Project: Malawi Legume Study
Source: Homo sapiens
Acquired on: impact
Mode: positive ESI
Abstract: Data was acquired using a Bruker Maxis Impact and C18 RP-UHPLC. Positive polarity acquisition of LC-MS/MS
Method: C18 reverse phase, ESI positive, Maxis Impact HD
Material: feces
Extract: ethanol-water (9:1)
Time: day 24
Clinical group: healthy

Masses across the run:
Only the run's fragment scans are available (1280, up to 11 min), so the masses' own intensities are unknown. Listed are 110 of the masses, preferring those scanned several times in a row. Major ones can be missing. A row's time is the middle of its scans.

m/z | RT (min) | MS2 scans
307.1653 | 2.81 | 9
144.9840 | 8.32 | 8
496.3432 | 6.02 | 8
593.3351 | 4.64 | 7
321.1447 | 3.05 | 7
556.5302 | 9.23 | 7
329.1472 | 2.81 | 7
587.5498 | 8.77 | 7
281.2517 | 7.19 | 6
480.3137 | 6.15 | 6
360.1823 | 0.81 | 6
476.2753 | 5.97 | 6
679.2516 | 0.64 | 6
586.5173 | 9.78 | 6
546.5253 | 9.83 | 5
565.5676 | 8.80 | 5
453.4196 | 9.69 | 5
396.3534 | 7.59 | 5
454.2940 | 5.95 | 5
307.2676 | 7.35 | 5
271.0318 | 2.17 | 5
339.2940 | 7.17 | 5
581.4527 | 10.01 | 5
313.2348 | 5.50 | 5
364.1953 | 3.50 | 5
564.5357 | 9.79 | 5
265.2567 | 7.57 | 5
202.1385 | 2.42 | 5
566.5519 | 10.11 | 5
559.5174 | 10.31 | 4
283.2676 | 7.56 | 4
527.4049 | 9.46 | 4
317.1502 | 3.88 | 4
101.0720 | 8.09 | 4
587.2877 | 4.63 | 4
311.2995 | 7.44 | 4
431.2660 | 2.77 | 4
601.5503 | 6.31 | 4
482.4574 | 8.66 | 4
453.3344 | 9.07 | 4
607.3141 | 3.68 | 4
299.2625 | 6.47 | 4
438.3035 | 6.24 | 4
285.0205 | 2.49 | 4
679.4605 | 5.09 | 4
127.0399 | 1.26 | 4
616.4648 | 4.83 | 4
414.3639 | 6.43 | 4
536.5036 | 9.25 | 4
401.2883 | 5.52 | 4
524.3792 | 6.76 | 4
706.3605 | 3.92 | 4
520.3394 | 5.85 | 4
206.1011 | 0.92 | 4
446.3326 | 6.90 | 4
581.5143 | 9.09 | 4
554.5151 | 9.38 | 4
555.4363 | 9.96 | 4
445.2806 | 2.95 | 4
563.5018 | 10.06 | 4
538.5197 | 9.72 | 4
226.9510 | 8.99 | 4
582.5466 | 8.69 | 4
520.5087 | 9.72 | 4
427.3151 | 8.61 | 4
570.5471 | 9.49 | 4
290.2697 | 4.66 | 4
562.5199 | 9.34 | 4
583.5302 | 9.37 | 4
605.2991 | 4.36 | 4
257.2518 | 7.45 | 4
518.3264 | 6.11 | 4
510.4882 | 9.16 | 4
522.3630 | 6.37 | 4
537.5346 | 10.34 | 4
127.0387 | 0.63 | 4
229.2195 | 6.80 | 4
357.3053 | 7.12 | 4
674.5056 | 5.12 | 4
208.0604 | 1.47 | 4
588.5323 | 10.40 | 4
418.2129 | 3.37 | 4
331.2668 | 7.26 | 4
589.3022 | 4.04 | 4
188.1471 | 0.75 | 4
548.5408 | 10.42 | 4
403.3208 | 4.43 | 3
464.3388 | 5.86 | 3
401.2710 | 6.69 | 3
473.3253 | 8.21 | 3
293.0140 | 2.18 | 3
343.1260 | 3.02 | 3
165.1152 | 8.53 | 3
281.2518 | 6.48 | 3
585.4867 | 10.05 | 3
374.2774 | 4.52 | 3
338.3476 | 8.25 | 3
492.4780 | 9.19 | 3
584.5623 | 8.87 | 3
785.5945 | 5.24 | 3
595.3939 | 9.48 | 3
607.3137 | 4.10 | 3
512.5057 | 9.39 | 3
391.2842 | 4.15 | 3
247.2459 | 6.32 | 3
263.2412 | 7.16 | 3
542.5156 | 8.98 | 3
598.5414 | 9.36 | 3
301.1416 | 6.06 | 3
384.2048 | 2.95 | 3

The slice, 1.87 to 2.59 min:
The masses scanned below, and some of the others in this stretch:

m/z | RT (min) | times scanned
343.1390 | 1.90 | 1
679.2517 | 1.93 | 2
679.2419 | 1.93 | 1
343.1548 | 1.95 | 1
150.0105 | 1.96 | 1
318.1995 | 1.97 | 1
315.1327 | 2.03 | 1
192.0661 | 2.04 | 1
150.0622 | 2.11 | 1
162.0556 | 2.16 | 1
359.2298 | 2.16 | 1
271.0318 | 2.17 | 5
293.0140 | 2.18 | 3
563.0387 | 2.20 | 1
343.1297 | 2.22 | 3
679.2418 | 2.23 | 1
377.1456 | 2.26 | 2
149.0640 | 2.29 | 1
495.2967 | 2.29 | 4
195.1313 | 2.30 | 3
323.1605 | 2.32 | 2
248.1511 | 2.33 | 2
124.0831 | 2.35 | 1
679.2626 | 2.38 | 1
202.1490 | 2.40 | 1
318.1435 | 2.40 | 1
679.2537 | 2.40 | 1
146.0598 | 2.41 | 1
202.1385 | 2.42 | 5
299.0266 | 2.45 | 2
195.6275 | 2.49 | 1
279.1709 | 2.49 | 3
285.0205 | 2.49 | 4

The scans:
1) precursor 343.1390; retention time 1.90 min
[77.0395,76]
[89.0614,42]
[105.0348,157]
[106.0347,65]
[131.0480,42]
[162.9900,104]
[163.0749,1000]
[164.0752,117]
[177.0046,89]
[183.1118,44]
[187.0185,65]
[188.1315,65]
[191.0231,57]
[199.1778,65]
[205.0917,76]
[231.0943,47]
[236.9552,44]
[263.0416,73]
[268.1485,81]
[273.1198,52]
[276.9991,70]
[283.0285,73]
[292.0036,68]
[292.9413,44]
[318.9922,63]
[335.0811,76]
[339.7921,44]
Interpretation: Neutral losses: C6H12O6 to 163.0749. Low-mass fragments fit 77.0395 C6H5+.

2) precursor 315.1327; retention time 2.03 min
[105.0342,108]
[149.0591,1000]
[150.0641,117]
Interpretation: Ranked ion formulas (unconfirmed): C17H19N2O4+, score 0.30.

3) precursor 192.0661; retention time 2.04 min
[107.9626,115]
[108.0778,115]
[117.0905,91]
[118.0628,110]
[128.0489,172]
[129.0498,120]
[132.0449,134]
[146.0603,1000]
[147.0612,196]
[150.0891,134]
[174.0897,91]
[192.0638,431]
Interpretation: Neutral losses: CH2O2 to 146.0603, C2H4O2 to 132.0449, CH2O2 + H2O to 128.0489. Ion C10H10NO3+, likely [M+H]+ of C10H9NO3; structure open. A better scan would help confirm this.
Ranked candidates for C10H9NO3 [M+H]+: 0.20 (2-oxo-2,3-dihydro-1H-indol-3-yl)acetic acid, O=C(O)CC1C(O)=Nc2ccccc21; 0.06 3-oxo-2,4-dihydro-1H-quinoline-2-carboxylic acid, O=C(O)C1Nc2ccccc2CC1=O; 0.03 2-oxo-1,2,3,4-tetrahydroquinoline-4-carboxylic acid, O=C(O)C1CC(O)=Nc2ccccc21; 0.03 5-hydroxyindole-3-acetic acid, O=C(O)Cc1c[nH]c2ccc(O)cc12; 0.68 not listed

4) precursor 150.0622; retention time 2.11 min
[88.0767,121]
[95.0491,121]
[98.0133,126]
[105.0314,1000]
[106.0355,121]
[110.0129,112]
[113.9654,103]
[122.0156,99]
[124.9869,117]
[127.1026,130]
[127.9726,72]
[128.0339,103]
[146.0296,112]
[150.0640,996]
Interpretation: Unassigned.

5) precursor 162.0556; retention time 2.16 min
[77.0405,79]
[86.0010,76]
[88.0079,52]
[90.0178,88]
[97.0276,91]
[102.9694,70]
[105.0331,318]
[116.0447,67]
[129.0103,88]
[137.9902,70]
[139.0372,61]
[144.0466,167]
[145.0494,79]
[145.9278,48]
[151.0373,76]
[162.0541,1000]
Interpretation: Best ion formula, uncertain: C9H8NO2+. A better scan would help confirm this.

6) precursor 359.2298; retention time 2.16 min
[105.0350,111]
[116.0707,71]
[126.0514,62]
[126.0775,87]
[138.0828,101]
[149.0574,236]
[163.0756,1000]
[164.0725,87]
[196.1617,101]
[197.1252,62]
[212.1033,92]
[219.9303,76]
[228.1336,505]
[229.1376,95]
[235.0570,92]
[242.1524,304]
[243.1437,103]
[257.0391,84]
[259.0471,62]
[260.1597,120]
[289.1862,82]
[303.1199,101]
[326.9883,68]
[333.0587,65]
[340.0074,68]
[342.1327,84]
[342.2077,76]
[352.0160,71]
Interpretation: Best ion formula, uncertain: C16H31N4O5+. A better scan would help confirm this.
Ranked candidates for C16H30N4O5 [M+H]+: 0.13 Val-Gln-Leu, CC(C)CC(NC(=O)C(CCC(N)=O)NC(=O)C(N)C(C)C)C(=O)O; 0.13 Val-Gln-Ile, CCC(C)C(NC(=O)C(CCC(N)=O)NC(=O)C(N)C(C)C)C(=O)O; 0.05 Gln-Val-Leu, CC(C)CC(NC(=O)C(NC(=O)C(N)CCC(N)=O)C(C)C)C(=O)O; 0.69 not listed

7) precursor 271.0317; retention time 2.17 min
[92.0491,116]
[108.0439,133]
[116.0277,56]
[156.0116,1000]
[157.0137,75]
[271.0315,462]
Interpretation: Peaks explained: 156.0116 C6H6NO2S+, 116.0277 C3H6N3S+, 108.0439 C6H6NO+, 92.0491 C6H6N+. sulfamethizole, C9H10N4O2S2, [M+H]+, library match (level 2). SMILES Cc1nnc(NS(=O)(=O)c2ccc(N)cc2)s1. Class: Benzene and substituted derivatives.

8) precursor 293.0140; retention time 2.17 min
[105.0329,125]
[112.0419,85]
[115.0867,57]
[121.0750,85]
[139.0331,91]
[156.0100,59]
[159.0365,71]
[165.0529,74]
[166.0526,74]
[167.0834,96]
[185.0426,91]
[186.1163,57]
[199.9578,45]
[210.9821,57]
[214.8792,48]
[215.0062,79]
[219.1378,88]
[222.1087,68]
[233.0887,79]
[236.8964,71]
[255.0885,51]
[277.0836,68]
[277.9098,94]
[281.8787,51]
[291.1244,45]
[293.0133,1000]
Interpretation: Elutes with scan 7, and the two masses fit one molecule, C9H10N4O2S2, as [M+H]+ there and [M+Na]+ here. The ion is then C9H10N4NaO2S2+.

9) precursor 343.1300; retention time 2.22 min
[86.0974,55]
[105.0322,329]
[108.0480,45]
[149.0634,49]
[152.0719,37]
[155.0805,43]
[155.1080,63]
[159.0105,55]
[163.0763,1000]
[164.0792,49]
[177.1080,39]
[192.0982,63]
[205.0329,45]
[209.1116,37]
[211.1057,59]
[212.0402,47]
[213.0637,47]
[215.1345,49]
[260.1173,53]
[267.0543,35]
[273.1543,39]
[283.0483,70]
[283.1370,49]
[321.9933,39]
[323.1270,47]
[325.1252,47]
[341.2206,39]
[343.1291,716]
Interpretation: Ion C18H19N2O5+, likely [M+H]+ of C18H18N2O5; structure open. A better scan would help confirm this.

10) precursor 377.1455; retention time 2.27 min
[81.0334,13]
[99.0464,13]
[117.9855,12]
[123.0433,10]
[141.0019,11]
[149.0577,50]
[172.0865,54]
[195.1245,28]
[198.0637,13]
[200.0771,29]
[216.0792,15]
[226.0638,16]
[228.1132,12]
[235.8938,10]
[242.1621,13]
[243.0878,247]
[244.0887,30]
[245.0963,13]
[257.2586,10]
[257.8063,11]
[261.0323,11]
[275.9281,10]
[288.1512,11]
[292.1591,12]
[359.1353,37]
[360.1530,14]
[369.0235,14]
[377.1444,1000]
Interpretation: Neutral losses: H2O to 359.1353. Fragments: 359.1353 C17H19N4O5+, 228.1132 C13H14N3O+, 216.0792 C16H10N+, 195.1245 C9H15N4O+, 172.0865 C10H10N3+, 81.0334 C5H5O+. Likely Riboflavin, Cc1cc2nc3c(=O)[nH]c(=O)nc-3n(CC(O)C(O)C(O)CO)c2cc1C (C17H20N4O6, [M+H]+).
Ranked candidates for C17H20N4O6 [M+H]+: 0.78 Riboflavin, Cc1cc2nc3c(=O)[nH]c(=O)nc-3n(CC(O)C(O)C(O)CO)c2cc1C; 0.07 Cc1cc2nc3[nH]c(=O)n(CC(O)C(O)C(O)CO)c(=O)c3nc2cc1C; 0.05 Cc1cc2nc(-c3nnco3)c(=O)n(CC(O)C(O)C(O)CO)c2cc1C; 0.04 Cc1cccc2c1nc1c(=O)n(C)c(=O)nc-1n2CC(O)C(O)C(O)CO; 0.06 not listed

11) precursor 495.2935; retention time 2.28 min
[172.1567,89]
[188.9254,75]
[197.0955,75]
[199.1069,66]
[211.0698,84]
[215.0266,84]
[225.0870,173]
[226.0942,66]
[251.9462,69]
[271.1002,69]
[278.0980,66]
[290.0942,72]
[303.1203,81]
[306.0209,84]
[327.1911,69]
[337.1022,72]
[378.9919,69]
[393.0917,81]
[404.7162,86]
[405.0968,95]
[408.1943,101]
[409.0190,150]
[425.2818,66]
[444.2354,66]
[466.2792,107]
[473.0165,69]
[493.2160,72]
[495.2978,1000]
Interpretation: Best ion formula, uncertain: C28H39N4O4+. A better scan would help confirm this.

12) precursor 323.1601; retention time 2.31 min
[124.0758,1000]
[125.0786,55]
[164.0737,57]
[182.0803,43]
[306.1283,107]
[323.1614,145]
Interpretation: Best ion formula, uncertain: C16H23N2O5+.

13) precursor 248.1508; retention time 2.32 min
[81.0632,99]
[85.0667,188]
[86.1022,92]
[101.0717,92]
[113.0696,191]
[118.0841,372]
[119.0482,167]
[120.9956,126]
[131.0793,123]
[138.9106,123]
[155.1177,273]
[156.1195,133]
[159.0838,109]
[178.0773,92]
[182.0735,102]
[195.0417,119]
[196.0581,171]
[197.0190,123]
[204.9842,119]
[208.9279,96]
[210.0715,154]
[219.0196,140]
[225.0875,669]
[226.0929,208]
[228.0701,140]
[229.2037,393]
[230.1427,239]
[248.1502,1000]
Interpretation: Best ion formula, uncertain: C11H22NO5+. A better scan would help confirm this. Some main peaks are unassigned, so the spectrum may be mixed.

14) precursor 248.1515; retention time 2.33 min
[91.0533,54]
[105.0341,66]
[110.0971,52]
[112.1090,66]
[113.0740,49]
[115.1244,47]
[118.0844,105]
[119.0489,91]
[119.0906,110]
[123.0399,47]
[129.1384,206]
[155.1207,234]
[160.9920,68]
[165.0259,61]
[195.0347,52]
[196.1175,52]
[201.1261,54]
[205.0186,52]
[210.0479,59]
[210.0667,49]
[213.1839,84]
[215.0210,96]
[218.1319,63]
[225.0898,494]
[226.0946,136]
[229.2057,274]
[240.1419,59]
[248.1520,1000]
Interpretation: Low-mass fragments fit 129.1384 C7H17N2+, 110.0971 C7H12N+.

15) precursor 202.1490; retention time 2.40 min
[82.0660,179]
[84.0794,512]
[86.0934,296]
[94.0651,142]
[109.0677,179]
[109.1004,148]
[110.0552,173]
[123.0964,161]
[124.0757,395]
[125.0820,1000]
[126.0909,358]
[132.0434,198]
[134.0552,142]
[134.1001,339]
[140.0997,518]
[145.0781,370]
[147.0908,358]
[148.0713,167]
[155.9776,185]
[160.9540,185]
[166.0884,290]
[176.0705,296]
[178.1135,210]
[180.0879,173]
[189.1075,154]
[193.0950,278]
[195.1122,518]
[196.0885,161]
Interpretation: No annotation.

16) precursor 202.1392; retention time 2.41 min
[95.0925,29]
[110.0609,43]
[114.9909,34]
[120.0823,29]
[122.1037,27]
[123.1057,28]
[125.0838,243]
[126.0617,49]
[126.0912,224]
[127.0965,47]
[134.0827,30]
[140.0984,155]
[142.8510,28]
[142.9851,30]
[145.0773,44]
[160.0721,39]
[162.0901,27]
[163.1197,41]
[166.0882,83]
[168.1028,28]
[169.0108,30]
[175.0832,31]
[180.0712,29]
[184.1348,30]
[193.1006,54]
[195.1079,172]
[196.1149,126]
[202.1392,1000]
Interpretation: No annotation.

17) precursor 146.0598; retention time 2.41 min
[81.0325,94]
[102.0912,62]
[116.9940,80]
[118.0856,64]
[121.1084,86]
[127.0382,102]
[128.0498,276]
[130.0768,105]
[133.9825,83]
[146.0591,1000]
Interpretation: Neutral losses: H2O to 128.0498. The ion is C9H8NO+.

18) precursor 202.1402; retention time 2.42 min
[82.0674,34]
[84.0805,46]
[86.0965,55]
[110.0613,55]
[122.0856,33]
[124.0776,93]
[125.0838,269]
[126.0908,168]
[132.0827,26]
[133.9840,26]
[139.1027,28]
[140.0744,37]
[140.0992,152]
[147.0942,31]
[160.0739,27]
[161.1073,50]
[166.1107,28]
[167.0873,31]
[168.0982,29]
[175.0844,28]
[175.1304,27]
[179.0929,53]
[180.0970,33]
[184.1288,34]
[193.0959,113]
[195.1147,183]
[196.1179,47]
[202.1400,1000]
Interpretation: Neutral losses: H2O to 184.1288.

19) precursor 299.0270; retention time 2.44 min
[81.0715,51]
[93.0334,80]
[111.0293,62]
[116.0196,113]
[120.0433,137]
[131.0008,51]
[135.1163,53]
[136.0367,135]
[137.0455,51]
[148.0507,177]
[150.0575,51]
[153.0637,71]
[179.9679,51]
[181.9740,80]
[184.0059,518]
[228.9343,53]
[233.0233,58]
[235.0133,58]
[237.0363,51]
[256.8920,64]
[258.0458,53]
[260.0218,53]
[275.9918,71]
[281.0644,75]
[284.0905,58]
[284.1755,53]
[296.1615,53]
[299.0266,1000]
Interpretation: Ion C10H11N4O3S2+, likely [M+H]+ of C10H10N4O3S2; structure open. Class: Benzene and substituted derivatives.
Ranked candidates for C10H10N4O3S2 [M+H]+: 0.09 Cc1nnc(NS(=O)(=O)c2ccc(NC=O)cc2)s1 (in silico); 0.04 4-[(5-methyl-1,3,4-thiadiazol-2-yl)sulfamoyl]benzamide, Cc1nnc(NS(=O)(=O)c2ccc(C(N)=O)cc2)s1; 0.87 not listed

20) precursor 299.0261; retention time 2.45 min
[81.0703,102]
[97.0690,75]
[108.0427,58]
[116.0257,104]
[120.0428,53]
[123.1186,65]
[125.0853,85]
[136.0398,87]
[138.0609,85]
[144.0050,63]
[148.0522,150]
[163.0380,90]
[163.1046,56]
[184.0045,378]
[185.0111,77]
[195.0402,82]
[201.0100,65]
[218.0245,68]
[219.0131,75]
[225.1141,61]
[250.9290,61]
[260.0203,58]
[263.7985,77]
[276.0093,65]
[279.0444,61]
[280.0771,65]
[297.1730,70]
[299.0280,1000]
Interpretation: Best ion formula, uncertain: C10H11N4O3S2+. A better scan would help confirm this.

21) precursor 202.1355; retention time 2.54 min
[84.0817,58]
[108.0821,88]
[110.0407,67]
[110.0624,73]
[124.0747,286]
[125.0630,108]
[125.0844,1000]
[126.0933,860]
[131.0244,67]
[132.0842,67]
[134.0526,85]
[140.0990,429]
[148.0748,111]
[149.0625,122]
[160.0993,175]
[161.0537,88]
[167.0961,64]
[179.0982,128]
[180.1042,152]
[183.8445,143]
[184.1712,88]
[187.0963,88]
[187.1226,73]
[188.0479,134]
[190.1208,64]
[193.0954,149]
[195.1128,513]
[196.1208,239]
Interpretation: Low-mass fragments fit 108.0821 C7H10N+, 84.0817 C5H10N+.

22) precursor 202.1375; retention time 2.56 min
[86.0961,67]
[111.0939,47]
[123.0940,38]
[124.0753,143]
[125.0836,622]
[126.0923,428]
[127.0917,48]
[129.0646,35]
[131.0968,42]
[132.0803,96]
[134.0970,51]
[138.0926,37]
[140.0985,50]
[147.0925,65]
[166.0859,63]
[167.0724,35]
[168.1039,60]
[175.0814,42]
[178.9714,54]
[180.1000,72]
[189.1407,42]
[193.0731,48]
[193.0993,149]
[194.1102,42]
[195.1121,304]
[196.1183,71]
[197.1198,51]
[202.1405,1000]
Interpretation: Low-mass fragments fit 86.0961 C5H12N+.

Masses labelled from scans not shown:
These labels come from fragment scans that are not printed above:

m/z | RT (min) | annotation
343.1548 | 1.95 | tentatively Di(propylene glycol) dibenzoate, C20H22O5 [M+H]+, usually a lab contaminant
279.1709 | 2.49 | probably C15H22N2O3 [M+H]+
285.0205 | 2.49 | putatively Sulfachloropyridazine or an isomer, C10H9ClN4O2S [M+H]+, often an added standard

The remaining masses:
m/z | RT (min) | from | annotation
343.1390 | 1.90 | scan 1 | unknown
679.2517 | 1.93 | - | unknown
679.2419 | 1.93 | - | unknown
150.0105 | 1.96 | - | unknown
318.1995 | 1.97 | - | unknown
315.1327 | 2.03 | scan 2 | unknown
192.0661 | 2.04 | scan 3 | probably C10H9NO3 [M+H]+
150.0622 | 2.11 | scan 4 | unknown
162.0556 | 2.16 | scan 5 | tentatively C9H8NO2+
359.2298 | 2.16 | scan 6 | tentatively C16H31N4O5+
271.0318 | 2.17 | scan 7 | putatively sulfamethizole, C9H10N4O2S2 [M+H]+, often an added standard
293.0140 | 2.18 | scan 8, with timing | probably [M+Na]+ of the molecule that gives 271.0318 (putatively sulfamethizole), often an added standard
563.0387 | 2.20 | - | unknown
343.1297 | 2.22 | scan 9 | probably C18H18N2O5 [M+H]+
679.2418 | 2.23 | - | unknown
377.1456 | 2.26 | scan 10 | likely Riboflavin, C17H20N4O6 [M+H]+
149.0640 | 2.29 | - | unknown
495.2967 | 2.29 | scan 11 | tentatively C28H39N4O4+
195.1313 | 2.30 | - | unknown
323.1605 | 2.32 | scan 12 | tentatively C16H23N2O5+
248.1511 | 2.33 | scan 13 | tentatively C11H22NO5+ (the spectrum may be mixed)
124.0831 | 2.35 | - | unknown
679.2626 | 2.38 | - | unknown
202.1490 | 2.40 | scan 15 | unknown
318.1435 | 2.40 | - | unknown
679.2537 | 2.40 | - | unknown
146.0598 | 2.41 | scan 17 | probably C9H8NO+
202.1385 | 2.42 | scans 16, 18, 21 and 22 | unknown
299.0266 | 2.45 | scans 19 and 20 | probably C10H10N4O3S2 [M+H]+
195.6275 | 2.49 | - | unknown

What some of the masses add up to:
- At 2.17 min, 2 masses probably come from one molecule, putatively sulfamethizole (C9H10N4O2S2), often an added standard: 271.0318 [M+H]+ and 293.0140 [M+Na]+.